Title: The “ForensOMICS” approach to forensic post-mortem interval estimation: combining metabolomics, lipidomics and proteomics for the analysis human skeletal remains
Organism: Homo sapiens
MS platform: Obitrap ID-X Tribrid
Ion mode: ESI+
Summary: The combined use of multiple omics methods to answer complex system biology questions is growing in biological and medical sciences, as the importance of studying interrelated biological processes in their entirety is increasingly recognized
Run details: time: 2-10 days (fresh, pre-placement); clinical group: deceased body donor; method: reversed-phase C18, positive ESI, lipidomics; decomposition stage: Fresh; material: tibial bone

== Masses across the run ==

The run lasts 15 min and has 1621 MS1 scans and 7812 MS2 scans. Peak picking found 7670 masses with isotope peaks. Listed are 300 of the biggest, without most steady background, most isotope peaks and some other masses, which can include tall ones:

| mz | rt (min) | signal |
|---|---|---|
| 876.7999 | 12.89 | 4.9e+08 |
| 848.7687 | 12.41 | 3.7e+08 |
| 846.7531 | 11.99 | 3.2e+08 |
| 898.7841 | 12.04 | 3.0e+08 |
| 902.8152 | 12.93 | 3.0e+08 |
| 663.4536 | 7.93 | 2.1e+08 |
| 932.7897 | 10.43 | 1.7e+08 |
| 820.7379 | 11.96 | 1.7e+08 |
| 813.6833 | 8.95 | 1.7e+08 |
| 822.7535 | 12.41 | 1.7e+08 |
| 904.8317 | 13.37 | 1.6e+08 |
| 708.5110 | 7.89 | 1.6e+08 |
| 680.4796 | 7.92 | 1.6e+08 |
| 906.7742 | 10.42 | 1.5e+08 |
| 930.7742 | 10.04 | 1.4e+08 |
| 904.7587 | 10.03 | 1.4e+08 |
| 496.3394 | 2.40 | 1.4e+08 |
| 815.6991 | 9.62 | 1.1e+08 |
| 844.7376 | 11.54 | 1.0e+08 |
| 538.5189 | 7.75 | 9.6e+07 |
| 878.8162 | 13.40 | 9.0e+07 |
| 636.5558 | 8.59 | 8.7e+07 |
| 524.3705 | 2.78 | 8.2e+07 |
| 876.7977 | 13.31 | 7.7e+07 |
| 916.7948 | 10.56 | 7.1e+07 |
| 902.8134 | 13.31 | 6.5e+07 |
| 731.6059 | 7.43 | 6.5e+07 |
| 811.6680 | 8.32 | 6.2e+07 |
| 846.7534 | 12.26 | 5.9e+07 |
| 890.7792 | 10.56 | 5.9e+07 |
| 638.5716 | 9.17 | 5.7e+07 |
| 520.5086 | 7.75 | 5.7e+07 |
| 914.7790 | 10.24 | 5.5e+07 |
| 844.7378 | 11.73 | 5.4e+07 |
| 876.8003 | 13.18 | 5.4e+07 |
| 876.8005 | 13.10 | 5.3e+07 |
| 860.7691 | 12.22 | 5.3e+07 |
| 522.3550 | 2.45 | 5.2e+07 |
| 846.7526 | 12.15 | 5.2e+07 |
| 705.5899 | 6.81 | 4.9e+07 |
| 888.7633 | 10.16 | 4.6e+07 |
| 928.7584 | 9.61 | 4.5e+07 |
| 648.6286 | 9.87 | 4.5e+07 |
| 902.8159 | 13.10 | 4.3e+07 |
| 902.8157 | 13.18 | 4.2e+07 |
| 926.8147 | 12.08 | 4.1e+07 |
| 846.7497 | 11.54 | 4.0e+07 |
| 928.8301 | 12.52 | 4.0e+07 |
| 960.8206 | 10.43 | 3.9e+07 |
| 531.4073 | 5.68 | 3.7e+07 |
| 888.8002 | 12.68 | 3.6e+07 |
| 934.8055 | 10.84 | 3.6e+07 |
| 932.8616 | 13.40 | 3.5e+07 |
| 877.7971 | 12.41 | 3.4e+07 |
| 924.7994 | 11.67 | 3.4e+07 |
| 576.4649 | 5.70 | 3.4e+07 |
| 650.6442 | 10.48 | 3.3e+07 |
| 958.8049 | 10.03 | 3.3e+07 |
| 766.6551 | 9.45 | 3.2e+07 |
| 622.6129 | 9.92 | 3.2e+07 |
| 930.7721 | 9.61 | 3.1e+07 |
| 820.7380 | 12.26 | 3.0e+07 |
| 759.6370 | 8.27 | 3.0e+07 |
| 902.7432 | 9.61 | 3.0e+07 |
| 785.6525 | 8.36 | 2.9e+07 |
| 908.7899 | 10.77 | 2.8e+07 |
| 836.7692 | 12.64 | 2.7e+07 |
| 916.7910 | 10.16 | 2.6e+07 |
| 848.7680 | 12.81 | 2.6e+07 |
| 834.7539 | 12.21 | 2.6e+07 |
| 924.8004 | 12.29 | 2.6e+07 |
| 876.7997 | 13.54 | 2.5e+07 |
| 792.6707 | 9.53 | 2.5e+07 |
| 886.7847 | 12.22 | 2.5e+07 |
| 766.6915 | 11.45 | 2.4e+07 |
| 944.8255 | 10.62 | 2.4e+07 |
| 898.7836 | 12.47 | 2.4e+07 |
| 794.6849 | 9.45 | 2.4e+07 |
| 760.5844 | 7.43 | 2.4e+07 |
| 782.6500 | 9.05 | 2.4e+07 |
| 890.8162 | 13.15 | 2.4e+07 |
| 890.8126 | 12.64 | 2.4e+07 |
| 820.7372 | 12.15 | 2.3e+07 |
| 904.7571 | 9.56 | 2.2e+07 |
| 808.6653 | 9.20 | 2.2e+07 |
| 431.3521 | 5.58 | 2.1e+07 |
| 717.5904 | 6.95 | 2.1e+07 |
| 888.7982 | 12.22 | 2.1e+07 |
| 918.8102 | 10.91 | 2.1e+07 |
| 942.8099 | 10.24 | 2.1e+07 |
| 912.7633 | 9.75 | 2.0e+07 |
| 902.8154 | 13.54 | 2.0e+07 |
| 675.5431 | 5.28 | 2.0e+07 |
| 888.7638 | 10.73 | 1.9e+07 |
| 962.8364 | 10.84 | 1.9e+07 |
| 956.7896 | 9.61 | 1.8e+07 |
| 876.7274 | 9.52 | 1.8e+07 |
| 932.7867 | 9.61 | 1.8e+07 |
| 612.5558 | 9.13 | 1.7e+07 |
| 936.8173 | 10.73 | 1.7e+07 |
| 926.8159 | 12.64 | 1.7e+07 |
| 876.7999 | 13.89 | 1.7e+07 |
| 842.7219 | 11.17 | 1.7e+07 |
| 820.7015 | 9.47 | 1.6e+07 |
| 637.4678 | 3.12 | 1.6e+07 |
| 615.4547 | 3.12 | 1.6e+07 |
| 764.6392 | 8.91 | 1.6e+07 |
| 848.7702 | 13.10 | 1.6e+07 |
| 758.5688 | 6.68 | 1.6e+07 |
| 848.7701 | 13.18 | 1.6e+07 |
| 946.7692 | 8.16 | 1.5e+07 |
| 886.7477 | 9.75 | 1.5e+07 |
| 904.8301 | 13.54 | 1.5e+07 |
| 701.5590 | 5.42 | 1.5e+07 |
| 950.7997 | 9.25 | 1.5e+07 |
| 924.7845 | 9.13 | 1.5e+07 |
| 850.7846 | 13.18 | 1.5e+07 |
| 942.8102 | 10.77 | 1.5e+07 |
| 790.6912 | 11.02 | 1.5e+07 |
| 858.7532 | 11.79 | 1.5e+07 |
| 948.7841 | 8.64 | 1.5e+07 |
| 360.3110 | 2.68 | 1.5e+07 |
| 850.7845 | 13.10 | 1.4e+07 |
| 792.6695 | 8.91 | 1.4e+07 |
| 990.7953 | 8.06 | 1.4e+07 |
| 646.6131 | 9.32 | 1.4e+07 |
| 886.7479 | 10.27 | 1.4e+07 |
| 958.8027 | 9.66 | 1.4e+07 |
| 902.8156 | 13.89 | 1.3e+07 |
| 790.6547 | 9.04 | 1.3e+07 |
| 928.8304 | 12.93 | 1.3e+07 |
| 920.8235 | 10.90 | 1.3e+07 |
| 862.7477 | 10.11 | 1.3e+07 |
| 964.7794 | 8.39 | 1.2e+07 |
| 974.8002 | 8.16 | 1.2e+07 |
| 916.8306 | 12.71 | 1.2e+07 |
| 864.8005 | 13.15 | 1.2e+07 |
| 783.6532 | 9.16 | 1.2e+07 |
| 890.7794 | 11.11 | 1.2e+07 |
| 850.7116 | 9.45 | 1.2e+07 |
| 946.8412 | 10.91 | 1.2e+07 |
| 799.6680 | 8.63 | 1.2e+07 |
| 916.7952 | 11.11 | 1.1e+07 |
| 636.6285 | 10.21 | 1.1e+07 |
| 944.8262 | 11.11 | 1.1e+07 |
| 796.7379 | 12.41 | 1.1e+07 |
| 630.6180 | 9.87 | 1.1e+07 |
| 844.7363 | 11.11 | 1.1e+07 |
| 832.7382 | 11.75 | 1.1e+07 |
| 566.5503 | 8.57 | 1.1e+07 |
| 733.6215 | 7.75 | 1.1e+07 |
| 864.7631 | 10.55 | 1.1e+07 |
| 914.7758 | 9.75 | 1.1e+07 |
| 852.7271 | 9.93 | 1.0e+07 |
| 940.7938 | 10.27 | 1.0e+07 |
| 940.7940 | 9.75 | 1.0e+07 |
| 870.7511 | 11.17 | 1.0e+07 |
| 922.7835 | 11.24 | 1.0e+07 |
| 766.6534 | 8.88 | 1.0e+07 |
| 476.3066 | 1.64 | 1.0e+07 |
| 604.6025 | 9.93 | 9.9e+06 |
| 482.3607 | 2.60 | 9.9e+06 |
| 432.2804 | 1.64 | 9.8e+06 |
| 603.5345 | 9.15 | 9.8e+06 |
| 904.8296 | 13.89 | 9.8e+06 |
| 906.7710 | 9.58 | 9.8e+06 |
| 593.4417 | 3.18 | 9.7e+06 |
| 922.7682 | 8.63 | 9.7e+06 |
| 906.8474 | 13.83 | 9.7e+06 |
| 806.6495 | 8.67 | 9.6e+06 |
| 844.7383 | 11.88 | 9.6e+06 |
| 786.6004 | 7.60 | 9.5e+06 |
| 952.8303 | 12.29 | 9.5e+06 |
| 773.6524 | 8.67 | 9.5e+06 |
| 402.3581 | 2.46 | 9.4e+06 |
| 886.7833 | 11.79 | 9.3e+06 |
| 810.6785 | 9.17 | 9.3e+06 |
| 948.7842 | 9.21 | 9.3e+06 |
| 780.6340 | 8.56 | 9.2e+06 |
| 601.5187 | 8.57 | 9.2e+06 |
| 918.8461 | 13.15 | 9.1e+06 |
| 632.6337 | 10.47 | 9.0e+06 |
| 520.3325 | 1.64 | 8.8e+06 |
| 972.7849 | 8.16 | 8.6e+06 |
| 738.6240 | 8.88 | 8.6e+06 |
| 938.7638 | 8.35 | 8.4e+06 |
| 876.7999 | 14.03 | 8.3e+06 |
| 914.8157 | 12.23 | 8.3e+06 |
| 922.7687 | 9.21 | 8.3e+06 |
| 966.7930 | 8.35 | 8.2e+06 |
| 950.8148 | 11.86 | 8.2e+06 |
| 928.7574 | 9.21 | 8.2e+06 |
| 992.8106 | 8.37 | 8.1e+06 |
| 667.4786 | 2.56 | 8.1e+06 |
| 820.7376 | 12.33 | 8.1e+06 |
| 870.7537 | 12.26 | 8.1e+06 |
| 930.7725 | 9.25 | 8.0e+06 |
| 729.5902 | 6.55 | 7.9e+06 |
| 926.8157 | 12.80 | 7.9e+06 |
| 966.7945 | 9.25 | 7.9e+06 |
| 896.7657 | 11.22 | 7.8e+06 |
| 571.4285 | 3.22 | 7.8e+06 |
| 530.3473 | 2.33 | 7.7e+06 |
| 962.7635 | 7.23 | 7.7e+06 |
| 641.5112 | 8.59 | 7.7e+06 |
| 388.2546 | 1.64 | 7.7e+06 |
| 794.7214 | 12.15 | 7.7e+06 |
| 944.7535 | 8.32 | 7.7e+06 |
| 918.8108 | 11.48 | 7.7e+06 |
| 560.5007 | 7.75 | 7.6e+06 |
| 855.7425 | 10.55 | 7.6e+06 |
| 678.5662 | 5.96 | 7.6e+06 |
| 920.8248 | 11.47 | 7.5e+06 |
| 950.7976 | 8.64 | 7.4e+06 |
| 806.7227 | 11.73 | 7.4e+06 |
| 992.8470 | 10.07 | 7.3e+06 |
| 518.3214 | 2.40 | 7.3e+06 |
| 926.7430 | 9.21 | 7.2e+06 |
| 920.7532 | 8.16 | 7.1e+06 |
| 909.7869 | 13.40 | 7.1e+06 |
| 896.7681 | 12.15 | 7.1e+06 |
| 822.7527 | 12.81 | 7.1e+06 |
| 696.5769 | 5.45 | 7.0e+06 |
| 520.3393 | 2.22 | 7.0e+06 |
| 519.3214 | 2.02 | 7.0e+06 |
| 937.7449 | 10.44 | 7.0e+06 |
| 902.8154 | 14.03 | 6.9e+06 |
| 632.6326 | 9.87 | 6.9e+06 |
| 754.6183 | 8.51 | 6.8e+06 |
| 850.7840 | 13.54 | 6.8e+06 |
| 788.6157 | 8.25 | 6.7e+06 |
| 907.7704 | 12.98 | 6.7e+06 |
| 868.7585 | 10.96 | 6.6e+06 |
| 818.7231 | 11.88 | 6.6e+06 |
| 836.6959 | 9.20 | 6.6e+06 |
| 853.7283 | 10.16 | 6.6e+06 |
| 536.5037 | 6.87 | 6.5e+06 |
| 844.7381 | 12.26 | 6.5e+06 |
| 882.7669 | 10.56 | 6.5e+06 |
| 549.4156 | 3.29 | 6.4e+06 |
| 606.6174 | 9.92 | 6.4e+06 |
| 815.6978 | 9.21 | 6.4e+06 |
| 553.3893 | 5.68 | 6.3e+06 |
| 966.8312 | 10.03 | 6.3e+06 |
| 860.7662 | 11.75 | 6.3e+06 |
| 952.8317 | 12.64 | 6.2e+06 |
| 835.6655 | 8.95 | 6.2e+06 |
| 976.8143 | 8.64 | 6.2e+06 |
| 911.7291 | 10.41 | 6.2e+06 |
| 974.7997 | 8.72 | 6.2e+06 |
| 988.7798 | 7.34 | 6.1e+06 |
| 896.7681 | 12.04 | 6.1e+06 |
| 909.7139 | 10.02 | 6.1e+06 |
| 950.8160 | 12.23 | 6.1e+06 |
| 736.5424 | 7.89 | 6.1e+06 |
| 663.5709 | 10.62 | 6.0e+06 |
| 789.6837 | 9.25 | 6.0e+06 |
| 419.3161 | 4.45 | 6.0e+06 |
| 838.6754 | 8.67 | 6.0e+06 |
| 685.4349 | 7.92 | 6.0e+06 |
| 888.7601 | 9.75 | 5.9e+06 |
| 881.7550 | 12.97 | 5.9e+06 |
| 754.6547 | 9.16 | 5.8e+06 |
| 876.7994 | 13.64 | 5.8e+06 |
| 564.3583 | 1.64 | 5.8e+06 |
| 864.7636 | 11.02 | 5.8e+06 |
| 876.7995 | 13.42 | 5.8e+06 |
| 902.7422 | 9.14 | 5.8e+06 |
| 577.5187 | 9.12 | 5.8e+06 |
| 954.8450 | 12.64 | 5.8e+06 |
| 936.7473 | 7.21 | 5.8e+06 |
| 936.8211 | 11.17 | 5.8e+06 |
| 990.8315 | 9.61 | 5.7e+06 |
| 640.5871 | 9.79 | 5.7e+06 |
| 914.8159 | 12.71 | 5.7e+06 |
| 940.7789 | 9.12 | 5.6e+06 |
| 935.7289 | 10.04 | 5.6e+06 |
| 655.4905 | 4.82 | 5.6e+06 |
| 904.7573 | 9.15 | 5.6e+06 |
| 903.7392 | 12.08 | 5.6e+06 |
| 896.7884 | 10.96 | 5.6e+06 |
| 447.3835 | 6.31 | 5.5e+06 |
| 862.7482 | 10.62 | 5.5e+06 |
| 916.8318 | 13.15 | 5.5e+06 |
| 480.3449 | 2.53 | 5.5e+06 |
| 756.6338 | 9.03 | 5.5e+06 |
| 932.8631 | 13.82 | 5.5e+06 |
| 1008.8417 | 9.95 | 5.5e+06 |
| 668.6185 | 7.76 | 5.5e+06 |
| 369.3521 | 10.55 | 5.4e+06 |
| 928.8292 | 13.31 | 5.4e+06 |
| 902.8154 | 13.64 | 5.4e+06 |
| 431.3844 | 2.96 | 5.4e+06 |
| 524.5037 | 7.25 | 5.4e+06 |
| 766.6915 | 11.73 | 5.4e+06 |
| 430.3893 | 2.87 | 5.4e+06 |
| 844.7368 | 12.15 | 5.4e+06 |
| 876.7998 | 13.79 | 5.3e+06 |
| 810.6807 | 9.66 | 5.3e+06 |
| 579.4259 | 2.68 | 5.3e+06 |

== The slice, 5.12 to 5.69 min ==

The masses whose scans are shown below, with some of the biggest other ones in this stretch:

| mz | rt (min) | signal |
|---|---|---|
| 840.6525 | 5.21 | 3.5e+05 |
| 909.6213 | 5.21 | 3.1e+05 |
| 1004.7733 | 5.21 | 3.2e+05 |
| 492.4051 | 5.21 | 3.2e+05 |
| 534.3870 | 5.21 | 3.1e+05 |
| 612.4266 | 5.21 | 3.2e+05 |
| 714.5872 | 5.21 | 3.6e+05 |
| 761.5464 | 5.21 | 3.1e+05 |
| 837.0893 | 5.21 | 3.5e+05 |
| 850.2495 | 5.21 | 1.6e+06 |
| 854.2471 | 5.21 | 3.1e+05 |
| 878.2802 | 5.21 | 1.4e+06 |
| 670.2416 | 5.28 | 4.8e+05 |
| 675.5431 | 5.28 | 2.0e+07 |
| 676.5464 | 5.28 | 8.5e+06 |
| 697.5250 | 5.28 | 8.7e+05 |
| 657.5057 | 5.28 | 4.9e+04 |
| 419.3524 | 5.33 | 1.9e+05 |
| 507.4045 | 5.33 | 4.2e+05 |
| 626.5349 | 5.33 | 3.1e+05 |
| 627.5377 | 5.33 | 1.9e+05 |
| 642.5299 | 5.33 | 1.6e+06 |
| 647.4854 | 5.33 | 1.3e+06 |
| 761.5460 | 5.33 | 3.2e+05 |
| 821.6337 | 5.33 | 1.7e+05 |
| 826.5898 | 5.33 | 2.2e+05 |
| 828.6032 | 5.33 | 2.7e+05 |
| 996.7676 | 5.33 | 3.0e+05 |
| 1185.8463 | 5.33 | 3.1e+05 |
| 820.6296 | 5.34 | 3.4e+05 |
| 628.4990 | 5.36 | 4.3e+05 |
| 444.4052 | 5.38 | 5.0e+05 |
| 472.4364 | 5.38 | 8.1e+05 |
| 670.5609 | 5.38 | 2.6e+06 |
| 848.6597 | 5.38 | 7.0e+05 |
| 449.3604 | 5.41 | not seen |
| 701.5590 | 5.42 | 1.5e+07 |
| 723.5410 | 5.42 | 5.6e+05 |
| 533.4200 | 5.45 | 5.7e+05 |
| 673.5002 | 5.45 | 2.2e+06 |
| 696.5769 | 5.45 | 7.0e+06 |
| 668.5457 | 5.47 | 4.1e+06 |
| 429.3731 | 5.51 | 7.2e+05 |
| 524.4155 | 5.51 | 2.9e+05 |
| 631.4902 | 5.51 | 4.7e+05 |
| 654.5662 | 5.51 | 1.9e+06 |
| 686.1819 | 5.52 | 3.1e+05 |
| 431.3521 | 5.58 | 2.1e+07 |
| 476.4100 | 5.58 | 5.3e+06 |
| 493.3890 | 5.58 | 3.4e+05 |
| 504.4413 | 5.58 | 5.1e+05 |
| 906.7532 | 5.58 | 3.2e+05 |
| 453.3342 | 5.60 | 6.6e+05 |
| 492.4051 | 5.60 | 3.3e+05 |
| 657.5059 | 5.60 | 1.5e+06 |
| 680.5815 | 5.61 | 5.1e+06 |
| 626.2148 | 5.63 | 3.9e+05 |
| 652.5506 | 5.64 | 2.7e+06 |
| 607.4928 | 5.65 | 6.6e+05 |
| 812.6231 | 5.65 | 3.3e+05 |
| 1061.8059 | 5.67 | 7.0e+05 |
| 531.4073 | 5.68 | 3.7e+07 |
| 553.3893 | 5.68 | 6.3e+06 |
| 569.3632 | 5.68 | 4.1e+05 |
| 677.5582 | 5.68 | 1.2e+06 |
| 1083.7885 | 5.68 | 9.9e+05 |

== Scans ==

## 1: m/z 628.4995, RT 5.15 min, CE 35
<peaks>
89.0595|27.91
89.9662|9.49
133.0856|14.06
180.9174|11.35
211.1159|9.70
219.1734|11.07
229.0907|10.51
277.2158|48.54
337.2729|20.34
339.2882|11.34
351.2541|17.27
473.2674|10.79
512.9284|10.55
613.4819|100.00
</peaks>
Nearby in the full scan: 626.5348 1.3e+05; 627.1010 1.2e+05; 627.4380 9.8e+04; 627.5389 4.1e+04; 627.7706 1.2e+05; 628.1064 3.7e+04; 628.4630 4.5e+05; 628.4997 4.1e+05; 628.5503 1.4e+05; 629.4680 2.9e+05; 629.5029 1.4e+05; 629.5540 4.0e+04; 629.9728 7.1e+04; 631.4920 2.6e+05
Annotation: Small ions: 133.0856 C6H13O3+, 89.0595 C4H9O2+. Often a marker: 89.0595 (polyethylene glycol unit); isomers are possible. The spectrum may be mixed.

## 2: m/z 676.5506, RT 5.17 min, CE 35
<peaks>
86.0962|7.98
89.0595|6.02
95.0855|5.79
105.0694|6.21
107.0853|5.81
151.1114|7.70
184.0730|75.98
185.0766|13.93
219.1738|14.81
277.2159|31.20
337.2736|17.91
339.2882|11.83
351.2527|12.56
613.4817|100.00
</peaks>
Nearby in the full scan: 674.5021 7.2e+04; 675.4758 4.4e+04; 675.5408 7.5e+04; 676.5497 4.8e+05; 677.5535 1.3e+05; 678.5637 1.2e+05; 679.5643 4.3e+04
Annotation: Small ions: 151.1114 C10H15O+, 107.0853 C8H11+, 105.0694 C8H9+, 95.0855 C7H11+, 89.0595 C4H9O2+, 86.0962 C5H12N+.

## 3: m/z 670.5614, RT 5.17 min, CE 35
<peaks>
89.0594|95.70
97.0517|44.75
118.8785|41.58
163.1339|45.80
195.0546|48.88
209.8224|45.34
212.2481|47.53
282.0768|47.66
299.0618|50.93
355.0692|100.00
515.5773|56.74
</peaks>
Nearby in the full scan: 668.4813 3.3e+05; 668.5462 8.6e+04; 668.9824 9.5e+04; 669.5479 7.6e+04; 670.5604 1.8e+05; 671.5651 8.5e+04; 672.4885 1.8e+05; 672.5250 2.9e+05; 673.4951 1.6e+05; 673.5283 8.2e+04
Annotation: Tentative composition C39H76NO7+. A better scan would help confirm this.

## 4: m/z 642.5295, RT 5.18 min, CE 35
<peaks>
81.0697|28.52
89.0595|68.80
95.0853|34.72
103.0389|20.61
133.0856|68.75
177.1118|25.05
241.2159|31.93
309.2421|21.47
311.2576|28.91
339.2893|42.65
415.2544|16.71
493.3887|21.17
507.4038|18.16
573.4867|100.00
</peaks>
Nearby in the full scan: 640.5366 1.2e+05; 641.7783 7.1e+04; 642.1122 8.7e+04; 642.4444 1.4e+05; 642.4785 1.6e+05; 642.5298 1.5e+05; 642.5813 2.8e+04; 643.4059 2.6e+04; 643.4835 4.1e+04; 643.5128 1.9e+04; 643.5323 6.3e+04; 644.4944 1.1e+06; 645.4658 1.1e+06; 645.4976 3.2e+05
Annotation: Tentative composition C37H72NO7+. This spectrum alone may not be enough to confirm it. Estimated probability 0.70. The spectrum may be mixed.
Candidates for C37H68O7 [M+NH4]+, with the chance of each: CCCCCCCCCCCCC(O)C1CCC(C(O)CCCCCCC(O)CCCCCC2CC(CC(C)=O)C(=O)O2)O1: 4%; CCCCCCC(O)CCCC(O)C1CCC(C2CCC(C(O)CCCCCCCCCCCCC3CC(C)OC3=O)O2)O1: 3%; CCCCCCCCCCCCCCC(O)C1CCC(C(O)CCCCC(O)CCCCCC2CC(CC(C)=O)C(=O)O2)O1: 3%; something else: 90%
Peaks: 339.2893 = C21H39O3+; 311.2576 = C19H35O3+; 309.2421 = C19H33O3+; 241.2159 = C15H29O2+; 103.0389 = C4H7O3+; 95.0853 = C7H11+; 81.0697 = C6H9+

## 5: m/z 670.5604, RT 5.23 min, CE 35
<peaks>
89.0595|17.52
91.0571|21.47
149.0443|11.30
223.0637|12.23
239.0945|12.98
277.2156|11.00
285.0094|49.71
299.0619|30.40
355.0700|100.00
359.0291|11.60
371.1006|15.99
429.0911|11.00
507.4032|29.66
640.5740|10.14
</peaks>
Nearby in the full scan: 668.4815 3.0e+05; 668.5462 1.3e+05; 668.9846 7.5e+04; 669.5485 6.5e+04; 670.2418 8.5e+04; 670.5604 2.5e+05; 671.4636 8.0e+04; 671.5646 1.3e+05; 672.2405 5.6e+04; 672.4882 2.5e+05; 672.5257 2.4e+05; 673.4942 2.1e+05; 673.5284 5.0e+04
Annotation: Reads as siloxane background ion. Estimated probability 0.95.

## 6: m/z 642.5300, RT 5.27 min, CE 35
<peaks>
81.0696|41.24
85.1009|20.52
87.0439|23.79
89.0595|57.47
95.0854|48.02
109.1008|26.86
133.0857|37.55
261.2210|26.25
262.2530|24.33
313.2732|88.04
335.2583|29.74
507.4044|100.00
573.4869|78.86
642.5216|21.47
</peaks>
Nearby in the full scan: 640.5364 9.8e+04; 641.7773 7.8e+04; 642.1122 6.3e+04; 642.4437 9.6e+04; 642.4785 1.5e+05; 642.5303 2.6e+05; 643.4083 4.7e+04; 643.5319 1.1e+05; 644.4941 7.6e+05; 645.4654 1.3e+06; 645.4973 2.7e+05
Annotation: Tentative composition C37H72NO7+. Estimated probability 0.56. The spectrum may be mixed.
Peaks: 642.5216 = C37H72NO7+ (precursor); 335.2583 = C21H35O3+; 313.2732 = C19H37O3+; 262.2530 = C18H32N+; 261.2210 = C18H29O+; 109.1008 = C8H13+; 95.0854 = C7H11+; 87.0439 = C4H7O2+; 85.1009 = C6H13+; 81.0696 = C6H9+

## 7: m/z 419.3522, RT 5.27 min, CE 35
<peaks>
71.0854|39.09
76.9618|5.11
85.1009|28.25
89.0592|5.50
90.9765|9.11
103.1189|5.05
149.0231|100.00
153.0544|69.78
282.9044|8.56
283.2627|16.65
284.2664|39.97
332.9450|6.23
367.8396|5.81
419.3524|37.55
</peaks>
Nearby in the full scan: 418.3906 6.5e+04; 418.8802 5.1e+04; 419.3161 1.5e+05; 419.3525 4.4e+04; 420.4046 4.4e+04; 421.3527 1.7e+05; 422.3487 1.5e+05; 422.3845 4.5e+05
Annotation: C27H47O3+; most likely C27H46O3 as [M+H]+. No structure assigned. A better scan would help confirm this. Estimated probability 0.85. The spectrum may be mixed.
Candidates for C27H46O3 [M+H]+, with the chance of each: CCCCCCCCCCCCCCCCCCCCC1=CC(=O)C=C(OC)C1=O (in silico): 7%; COc1c(O)cc(O)cc1CCC(C)CCCC(C)CCCC(C)CCC=C(C)C: 3%; something else: 90%
Peaks: 419.3524 = C27H47O3+ (precursor); 283.2627 = C18H35O2+; 153.0544 = C8H9O3+; 85.1009 = C6H13+; 71.0854 = C5H11+

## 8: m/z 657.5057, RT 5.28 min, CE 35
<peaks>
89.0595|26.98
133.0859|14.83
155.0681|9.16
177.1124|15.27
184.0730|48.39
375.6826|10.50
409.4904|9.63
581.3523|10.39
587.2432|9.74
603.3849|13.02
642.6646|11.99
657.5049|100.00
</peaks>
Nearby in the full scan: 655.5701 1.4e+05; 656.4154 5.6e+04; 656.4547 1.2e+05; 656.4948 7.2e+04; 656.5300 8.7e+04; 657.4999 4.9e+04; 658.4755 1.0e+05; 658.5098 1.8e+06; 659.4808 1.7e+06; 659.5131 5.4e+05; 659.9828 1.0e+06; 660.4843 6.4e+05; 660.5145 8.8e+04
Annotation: Small ions: 133.0859 C6H13O3+, 89.0595 C4H9O2+. Often a marker: 133.0859 (polyethylene glycol unit), 89.0595 (polyethylene glycol unit); isomers are possible.

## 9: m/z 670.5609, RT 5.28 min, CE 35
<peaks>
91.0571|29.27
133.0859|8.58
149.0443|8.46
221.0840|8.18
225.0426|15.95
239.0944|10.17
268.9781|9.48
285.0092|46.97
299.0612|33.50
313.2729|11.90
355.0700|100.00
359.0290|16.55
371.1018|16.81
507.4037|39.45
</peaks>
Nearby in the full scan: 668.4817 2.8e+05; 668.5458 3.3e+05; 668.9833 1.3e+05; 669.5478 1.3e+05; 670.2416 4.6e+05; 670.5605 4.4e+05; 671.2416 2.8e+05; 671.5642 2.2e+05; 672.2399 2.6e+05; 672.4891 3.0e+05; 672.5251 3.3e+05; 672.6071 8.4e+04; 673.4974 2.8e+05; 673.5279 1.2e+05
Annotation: Reads as siloxane background ion. Estimated probability 0.95. The spectrum may be mixed.

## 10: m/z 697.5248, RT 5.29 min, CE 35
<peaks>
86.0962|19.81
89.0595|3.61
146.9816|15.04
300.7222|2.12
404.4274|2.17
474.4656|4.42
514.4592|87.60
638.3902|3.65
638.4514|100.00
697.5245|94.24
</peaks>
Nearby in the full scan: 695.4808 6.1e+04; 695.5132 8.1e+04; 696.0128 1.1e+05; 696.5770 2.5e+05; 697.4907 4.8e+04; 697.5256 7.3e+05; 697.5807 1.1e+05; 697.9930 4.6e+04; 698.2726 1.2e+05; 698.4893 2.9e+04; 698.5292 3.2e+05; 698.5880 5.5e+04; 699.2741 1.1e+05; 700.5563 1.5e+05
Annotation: [M+Na]+ of SM 32:1;O2, C37H75N2O6P. Estimated probability 0.95.
Peaks: 697.5245 = C37H75N2NaO6P+ (precursor); 638.4514 = C34H66NNaO6P+ loss of C3H9N; 474.4656 = C32H60NO+; 146.9816 = C2H5NaO4P+; 86.0962 = C5H12N+

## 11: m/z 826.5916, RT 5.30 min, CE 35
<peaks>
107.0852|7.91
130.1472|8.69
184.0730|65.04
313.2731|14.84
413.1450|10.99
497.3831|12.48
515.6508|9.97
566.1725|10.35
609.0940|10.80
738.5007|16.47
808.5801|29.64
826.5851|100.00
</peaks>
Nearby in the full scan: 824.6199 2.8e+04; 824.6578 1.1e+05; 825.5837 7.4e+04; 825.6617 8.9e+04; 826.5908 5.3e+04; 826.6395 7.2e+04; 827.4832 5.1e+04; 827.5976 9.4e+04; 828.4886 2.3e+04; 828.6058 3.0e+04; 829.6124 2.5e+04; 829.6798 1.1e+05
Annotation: Precursor loses H2O to 808.5801. Small ions: 107.0852 C8H11+. The spectrum may be mixed.

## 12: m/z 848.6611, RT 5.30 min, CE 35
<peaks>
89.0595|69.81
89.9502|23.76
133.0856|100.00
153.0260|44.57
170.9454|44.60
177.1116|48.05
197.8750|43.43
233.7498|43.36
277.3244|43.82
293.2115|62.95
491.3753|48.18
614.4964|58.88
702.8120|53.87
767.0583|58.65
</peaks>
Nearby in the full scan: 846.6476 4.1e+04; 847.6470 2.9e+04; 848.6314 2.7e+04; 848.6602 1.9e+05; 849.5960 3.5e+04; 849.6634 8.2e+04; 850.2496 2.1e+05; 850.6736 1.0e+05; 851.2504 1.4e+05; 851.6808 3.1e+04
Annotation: Small ions: 133.0856 C6H13O3+, 89.0595 C4H9O2+. Often a marker: 133.0856 (polyethylene glycol unit), 89.0595 (polyethylene glycol unit); isomers are possible.

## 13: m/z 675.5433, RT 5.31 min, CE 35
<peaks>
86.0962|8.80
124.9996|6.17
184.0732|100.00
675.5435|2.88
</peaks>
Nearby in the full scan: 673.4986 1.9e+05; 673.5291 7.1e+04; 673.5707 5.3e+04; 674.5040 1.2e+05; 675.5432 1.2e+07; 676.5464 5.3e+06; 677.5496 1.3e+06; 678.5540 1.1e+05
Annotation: Appears at about the same time as scan 10, and the two masses fit one molecule, C37H75N2O6P, as [M+Na]+ there and [M+H]+ here. The ion is then C37H76N2O6P+.
Peaks: 675.5435 = C37H76N2O6P+ (precursor); 184.0732 = C5H15NO4P+; 124.9996 = C2H6O4P+; 86.0962 = C5H12N+

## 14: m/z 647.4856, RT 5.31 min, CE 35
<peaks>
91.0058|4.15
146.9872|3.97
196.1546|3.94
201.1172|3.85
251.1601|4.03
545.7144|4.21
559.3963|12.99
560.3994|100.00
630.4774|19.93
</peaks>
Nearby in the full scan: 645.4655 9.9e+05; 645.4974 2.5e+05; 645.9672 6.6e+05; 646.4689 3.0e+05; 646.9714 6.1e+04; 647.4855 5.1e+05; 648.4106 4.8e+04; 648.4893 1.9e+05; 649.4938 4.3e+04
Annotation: Tentative composition C37H68NaO7+. Another ion of the same compound would help confirm this.

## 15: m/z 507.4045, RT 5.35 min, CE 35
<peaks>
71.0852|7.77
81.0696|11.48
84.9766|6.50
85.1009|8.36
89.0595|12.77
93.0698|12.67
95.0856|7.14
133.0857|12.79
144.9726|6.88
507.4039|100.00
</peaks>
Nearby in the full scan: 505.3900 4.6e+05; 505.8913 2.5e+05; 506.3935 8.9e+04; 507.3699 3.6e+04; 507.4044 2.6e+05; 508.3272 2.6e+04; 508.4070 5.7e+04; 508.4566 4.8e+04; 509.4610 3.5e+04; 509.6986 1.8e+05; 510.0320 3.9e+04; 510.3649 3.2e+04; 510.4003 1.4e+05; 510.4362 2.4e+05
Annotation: Tentative composition C31H55O5+. Estimated probability 0.59.
Candidates for C31H54O5 [M+H]+, with the chance of each: 2-[2-(2-hydroxyethoxy)ethoxy]ethyl pentacosa-10,12-diynoate, CCCCCCCCCCCCC#CC#CCCCCCCCCC(=O)OCCOCCOCCO: 38%; something else: 62%
Peaks: 507.4039 = C31H55O5+ (precursor); 95.0856 = C7H11+; 93.0698 = C7H9+; 85.1009 = C6H13+; 81.0696 = C6H9+; 71.0852 = C5H11+

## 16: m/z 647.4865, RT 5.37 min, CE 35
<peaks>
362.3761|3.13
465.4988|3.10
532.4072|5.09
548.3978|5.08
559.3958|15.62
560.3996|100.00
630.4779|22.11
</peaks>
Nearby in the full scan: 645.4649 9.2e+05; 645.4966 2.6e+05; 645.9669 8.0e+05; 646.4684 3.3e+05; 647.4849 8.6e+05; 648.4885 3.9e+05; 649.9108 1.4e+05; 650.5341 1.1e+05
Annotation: Tentative composition C37H68NaO7+. Another ion of the same compound would help confirm this.

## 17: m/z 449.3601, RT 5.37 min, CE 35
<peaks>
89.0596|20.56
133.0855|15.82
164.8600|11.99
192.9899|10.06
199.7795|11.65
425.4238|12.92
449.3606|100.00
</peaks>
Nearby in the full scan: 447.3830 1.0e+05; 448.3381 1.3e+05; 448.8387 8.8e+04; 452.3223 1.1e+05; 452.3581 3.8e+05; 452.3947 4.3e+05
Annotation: Tentative composition C26H50NaO4+. Another ion of the same compound would help confirm this.

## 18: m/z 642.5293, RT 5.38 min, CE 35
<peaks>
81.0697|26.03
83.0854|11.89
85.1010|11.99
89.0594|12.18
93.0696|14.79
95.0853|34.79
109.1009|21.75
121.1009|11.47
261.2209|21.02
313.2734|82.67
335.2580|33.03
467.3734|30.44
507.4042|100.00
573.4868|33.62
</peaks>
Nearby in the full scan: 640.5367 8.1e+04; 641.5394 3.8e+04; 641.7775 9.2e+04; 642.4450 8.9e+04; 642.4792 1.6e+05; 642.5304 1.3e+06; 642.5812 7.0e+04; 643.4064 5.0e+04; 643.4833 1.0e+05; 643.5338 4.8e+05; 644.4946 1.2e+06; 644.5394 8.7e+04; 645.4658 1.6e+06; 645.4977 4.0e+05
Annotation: Tentative composition C37H72NO7+. Estimated probability 0.56.
Peaks: 467.3734 = C28H51O5+; 335.2580 = C21H35O3+; 313.2734 = C19H37O3+; 261.2209 = C18H29O+; 121.1009 = C9H13+; 109.1009 = C8H13+; 95.0853 = C7H11+; 93.0696 = C7H9+; 85.1010 = C6H13+; 83.0854 = C6H11+; 81.0697 = C6H9+

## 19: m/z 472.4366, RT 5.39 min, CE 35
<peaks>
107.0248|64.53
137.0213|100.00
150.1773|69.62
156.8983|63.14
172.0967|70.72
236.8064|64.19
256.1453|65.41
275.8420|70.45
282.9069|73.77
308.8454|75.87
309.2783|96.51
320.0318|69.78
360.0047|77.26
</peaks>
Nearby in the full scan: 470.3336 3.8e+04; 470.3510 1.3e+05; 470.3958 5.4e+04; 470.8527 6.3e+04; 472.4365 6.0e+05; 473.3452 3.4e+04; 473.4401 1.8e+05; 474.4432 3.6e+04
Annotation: Tentative composition C28H58NO4+. A better scan would help confirm this. Some main peaks are unassigned, so the spectrum may be mixed.

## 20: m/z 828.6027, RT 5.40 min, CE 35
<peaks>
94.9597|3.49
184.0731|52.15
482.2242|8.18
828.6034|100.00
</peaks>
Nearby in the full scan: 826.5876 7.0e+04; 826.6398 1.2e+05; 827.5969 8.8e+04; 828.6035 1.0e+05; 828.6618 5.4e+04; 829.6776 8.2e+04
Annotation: Tentatively the lipid PC 38:4;O (C46H84NO9P, [M+H]+). The selected precursor is its M+2 isotope peak. Estimated probability 0.55.

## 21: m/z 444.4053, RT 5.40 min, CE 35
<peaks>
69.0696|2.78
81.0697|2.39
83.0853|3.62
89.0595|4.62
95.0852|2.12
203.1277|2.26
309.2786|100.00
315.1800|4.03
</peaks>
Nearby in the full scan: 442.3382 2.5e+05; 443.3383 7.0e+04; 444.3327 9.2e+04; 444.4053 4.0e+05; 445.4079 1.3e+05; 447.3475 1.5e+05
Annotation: Composition C26H54NO4+; not identified further. A better scan would help confirm this. Some main peaks are unassigned, so the spectrum may be mixed.

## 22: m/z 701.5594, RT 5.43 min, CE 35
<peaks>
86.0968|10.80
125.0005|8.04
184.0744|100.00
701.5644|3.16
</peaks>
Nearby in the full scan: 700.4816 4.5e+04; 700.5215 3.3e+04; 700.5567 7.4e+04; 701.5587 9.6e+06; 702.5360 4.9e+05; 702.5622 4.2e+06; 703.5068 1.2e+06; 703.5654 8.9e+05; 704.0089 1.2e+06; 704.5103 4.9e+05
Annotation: [M+H]+ of SM 34:2;O2, C39H77N2O6P. Estimated probability 0.97.
Peaks: 701.5644 = C39H78N2O6P+ (precursor); 125.0005 = C2H6O4P+; 86.0968 = C5H12N+

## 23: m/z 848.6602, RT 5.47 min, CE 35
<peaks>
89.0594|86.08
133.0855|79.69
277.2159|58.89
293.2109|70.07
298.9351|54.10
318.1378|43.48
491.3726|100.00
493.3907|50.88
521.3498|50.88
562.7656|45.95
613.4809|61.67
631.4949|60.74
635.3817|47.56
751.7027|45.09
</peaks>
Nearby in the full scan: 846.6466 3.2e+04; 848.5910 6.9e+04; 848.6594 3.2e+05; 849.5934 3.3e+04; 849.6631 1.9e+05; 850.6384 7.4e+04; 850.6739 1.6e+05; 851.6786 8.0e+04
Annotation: Small ions: 133.0855 C6H13O3+, 89.0594 C4H9O2+. Often a marker: 133.0855 (polyethylene glycol unit), 89.0594 (polyethylene glycol unit); isomers are possible.

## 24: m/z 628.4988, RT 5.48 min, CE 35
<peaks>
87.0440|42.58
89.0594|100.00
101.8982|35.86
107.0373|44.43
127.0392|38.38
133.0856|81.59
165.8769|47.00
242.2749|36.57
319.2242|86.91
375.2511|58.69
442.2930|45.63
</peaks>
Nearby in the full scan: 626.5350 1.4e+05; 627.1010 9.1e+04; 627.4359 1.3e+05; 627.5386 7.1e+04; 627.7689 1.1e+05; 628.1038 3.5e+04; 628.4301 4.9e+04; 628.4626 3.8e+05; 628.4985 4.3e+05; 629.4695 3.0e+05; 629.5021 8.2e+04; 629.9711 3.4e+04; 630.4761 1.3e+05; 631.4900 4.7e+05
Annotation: C32H70NO10+; most likely C32H66O10 as [M+NH4]+. No structure assigned. The spectrum may be mixed.

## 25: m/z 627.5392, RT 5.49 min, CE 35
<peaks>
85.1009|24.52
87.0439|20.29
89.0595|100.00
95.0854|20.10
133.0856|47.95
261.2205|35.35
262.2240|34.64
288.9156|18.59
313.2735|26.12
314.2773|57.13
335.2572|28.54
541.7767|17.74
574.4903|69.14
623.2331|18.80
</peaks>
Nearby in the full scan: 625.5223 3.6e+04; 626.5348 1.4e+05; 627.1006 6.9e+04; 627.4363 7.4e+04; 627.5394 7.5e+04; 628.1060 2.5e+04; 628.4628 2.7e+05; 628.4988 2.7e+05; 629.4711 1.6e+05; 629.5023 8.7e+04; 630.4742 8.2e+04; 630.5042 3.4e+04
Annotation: Tentative composition C37H72NO6+. The selected precursor is its M+1 isotope peak. Estimated probability 0.58. The spectrum may be mixed.

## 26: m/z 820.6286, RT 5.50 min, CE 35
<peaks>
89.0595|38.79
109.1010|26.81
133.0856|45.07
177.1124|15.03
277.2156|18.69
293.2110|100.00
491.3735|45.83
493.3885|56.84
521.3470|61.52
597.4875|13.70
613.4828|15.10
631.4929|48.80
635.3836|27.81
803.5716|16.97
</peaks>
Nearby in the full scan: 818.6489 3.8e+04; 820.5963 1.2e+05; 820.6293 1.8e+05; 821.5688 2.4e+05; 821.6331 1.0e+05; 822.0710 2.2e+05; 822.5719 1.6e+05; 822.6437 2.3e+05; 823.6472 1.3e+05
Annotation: Small ions: 133.0856 C6H13O3+, 109.1010 C8H13+, 89.0595 C4H9O2+. Often a marker: 133.0856 (polyethylene glycol unit), 89.0595 (polyethylene glycol unit); isomers are possible.

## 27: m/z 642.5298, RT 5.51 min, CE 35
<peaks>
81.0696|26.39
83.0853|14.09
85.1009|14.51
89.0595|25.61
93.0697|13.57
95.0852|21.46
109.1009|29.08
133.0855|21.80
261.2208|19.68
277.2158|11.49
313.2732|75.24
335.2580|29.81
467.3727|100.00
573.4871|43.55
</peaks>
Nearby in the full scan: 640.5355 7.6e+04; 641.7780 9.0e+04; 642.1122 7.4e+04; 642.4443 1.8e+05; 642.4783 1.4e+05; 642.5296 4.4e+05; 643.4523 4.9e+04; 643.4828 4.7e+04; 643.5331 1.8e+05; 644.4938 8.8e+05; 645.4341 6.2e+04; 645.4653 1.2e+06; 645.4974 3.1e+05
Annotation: Tentative composition C37H72NO7+. Estimated probability 0.53.
Peaks: 467.3727 = C28H51O5+; 335.2580 = C21H35O3+; 313.2732 = C19H37O3+; 277.2158 = C18H29O2+; 261.2208 = C18H29O+; 109.1009 = C8H13+; 95.0852 = C7H11+; 93.0697 = C7H9+; 85.1009 = C6H13+; 83.0853 = C6H11+; 81.0696 = C6H9+

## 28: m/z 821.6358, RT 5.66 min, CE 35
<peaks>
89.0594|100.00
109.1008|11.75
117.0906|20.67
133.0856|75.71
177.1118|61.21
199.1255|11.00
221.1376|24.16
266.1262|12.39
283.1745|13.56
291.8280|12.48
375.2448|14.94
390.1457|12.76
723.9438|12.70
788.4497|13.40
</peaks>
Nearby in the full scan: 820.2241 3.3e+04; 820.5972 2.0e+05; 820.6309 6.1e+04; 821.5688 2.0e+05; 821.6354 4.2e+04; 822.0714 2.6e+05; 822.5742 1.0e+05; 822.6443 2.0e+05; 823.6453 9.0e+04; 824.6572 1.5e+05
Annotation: Small ions: 133.0856 C6H13O3+, 117.0906 C6H13O2+, 109.1008 C8H13+, 89.0594 C4H9O2+. Often a marker: 133.0856 (polyethylene glycol unit), 89.0594 (polyethylene glycol unit); isomers are possible. The spectrum may be mixed.

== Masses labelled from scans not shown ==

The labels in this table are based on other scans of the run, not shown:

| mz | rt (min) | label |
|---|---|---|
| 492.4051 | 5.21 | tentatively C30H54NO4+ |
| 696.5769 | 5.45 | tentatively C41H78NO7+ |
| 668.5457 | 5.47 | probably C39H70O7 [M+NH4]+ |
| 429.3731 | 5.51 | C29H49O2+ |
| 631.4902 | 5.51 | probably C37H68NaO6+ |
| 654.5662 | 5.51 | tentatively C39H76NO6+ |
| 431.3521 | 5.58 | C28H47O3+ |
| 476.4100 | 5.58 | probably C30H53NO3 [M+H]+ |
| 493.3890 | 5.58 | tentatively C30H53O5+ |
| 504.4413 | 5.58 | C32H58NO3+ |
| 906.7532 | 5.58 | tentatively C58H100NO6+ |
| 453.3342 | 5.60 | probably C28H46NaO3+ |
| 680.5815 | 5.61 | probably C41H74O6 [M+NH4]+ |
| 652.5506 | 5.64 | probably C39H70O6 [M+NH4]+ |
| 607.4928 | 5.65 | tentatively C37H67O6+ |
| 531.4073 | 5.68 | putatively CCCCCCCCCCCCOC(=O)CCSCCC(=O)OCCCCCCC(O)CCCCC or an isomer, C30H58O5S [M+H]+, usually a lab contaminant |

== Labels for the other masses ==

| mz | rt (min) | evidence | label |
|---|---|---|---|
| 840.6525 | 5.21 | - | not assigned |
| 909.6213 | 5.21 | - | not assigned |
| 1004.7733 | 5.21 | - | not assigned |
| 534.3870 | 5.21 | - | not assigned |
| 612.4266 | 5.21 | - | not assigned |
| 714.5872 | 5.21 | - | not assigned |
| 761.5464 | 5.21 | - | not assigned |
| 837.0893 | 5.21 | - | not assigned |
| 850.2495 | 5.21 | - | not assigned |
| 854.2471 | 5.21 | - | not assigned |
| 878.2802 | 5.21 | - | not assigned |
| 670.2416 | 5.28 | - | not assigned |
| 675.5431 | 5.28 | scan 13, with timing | probably [M+H]+ of the molecule that gives 697.5250 (SM 32:1;O2) |
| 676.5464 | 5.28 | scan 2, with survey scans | probably an isotope peak of 675.5431 |
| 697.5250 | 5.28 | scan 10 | SM 32:1;O2, C37H75N2O6P [M+Na]+ |
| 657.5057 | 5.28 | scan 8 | not assigned |
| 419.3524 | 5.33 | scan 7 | probably C27H46O3 [M+H]+ (the spectrum may be mixed) |
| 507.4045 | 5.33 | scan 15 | tentatively C31H55O5+ |
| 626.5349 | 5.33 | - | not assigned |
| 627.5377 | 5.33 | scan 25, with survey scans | probably an isotope peak of 626.5349 |
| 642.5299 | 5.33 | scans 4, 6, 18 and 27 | tentatively C37H72NO7+ (the spectrum may be mixed) |
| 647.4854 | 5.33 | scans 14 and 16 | tentatively C37H68NaO7+ |
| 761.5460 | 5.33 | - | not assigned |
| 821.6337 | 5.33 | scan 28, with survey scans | probably an isotope peak of 820.6296 |
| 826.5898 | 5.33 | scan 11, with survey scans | probably an isotope peak of 825.5832 |
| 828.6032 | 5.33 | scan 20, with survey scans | probably an isotope peak of 827.5980 |
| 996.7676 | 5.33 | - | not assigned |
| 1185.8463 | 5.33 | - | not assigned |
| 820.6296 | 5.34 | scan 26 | not assigned |
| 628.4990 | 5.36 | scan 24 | probably C32H66O10 [M+NH4]+ (the spectrum may be mixed) |
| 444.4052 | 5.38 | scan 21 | probably C26H54NO4+ (the spectrum may be mixed) |
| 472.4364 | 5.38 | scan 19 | tentatively C28H58NO4+ (the spectrum may be mixed) |
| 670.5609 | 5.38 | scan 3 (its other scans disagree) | tentatively C39H76NO7+ |
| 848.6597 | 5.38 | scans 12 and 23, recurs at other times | not assigned (perhaps background, or a peak's tail) |
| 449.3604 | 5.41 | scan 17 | tentatively C26H50NaO4+ (not in the survey scan, so doubtful) |
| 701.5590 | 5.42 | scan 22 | SM 34:2;O2, C39H77N2O6P [M+H]+ |
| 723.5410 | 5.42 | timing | probably [M+Na]+ of the molecule that gives 701.5590 (SM 34:2;O2) |
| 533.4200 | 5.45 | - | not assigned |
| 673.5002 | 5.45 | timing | probably [M+Na]+ of the molecule that gives 668.5457 (C39H70O7) |
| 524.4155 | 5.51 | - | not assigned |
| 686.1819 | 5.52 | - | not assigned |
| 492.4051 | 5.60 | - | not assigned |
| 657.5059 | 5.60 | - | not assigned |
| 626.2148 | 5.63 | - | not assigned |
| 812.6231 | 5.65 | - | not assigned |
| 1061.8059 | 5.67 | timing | probably [2M+H]+ of the molecule that gives 531.4073 (putatively CCCCCCCCCCCCOC(=O)CCSCCC(=O)OCCCCCCC(O)CCCCC or an isomer), usually a lab contaminant |
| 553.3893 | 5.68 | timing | probably [M+Na]+ of the molecule that gives 531.4073 (putatively CCCCCCCCCCCCOC(=O)CCSCCC(=O)OCCCCCCC(O)CCCCC or an isomer), usually a lab contaminant |
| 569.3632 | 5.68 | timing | probably [M+K]+ of the molecule that gives 531.4073 (putatively CCCCCCCCCCCCOC(=O)CCSCCC(=O)OCCCCCCC(O)CCCCC or an isomer), usually a lab contaminant |
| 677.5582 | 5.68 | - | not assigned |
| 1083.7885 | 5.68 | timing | probably [2M+Na]+ of the molecule that gives 531.4073 (putatively CCCCCCCCCCCCOC(=O)CCSCCC(=O)OCCCCCCC(O)CCCCC or an isomer), usually a lab contaminant |

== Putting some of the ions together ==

- At 5.28 min, 2 masses probably come from one molecule, SM 32:1;O2 (C37H75N2O6P): 697.5250 [M+Na]+ and 675.5431 [M+H]+.
- At 5.42 min, 2 masses probably come from one molecule, SM 34:2;O2 (C39H77N2O6P): 701.5590 [M+H]+ and 723.5410 [M+Na]+.
- At 5.47 min, 2 masses probably come from one molecule, C39H70O7: 668.5457 [M+NH4]+ and 673.5002 [M+Na]+.
- At 5.68 min, 5 masses probably come from one molecule, putatively CCCCCCCCCCCCOC(=O)CCSCCC(=O)OCCCCCCC(O)CCCCC or an isomer (C30H58O5S), usually a lab contaminant: 531.4073 [M+H]+, 553.3893 [M+Na]+, 569.3632 [M+K]+, 1061.8059 [2M+H]+ and 1083.7885 [2M+Na]+.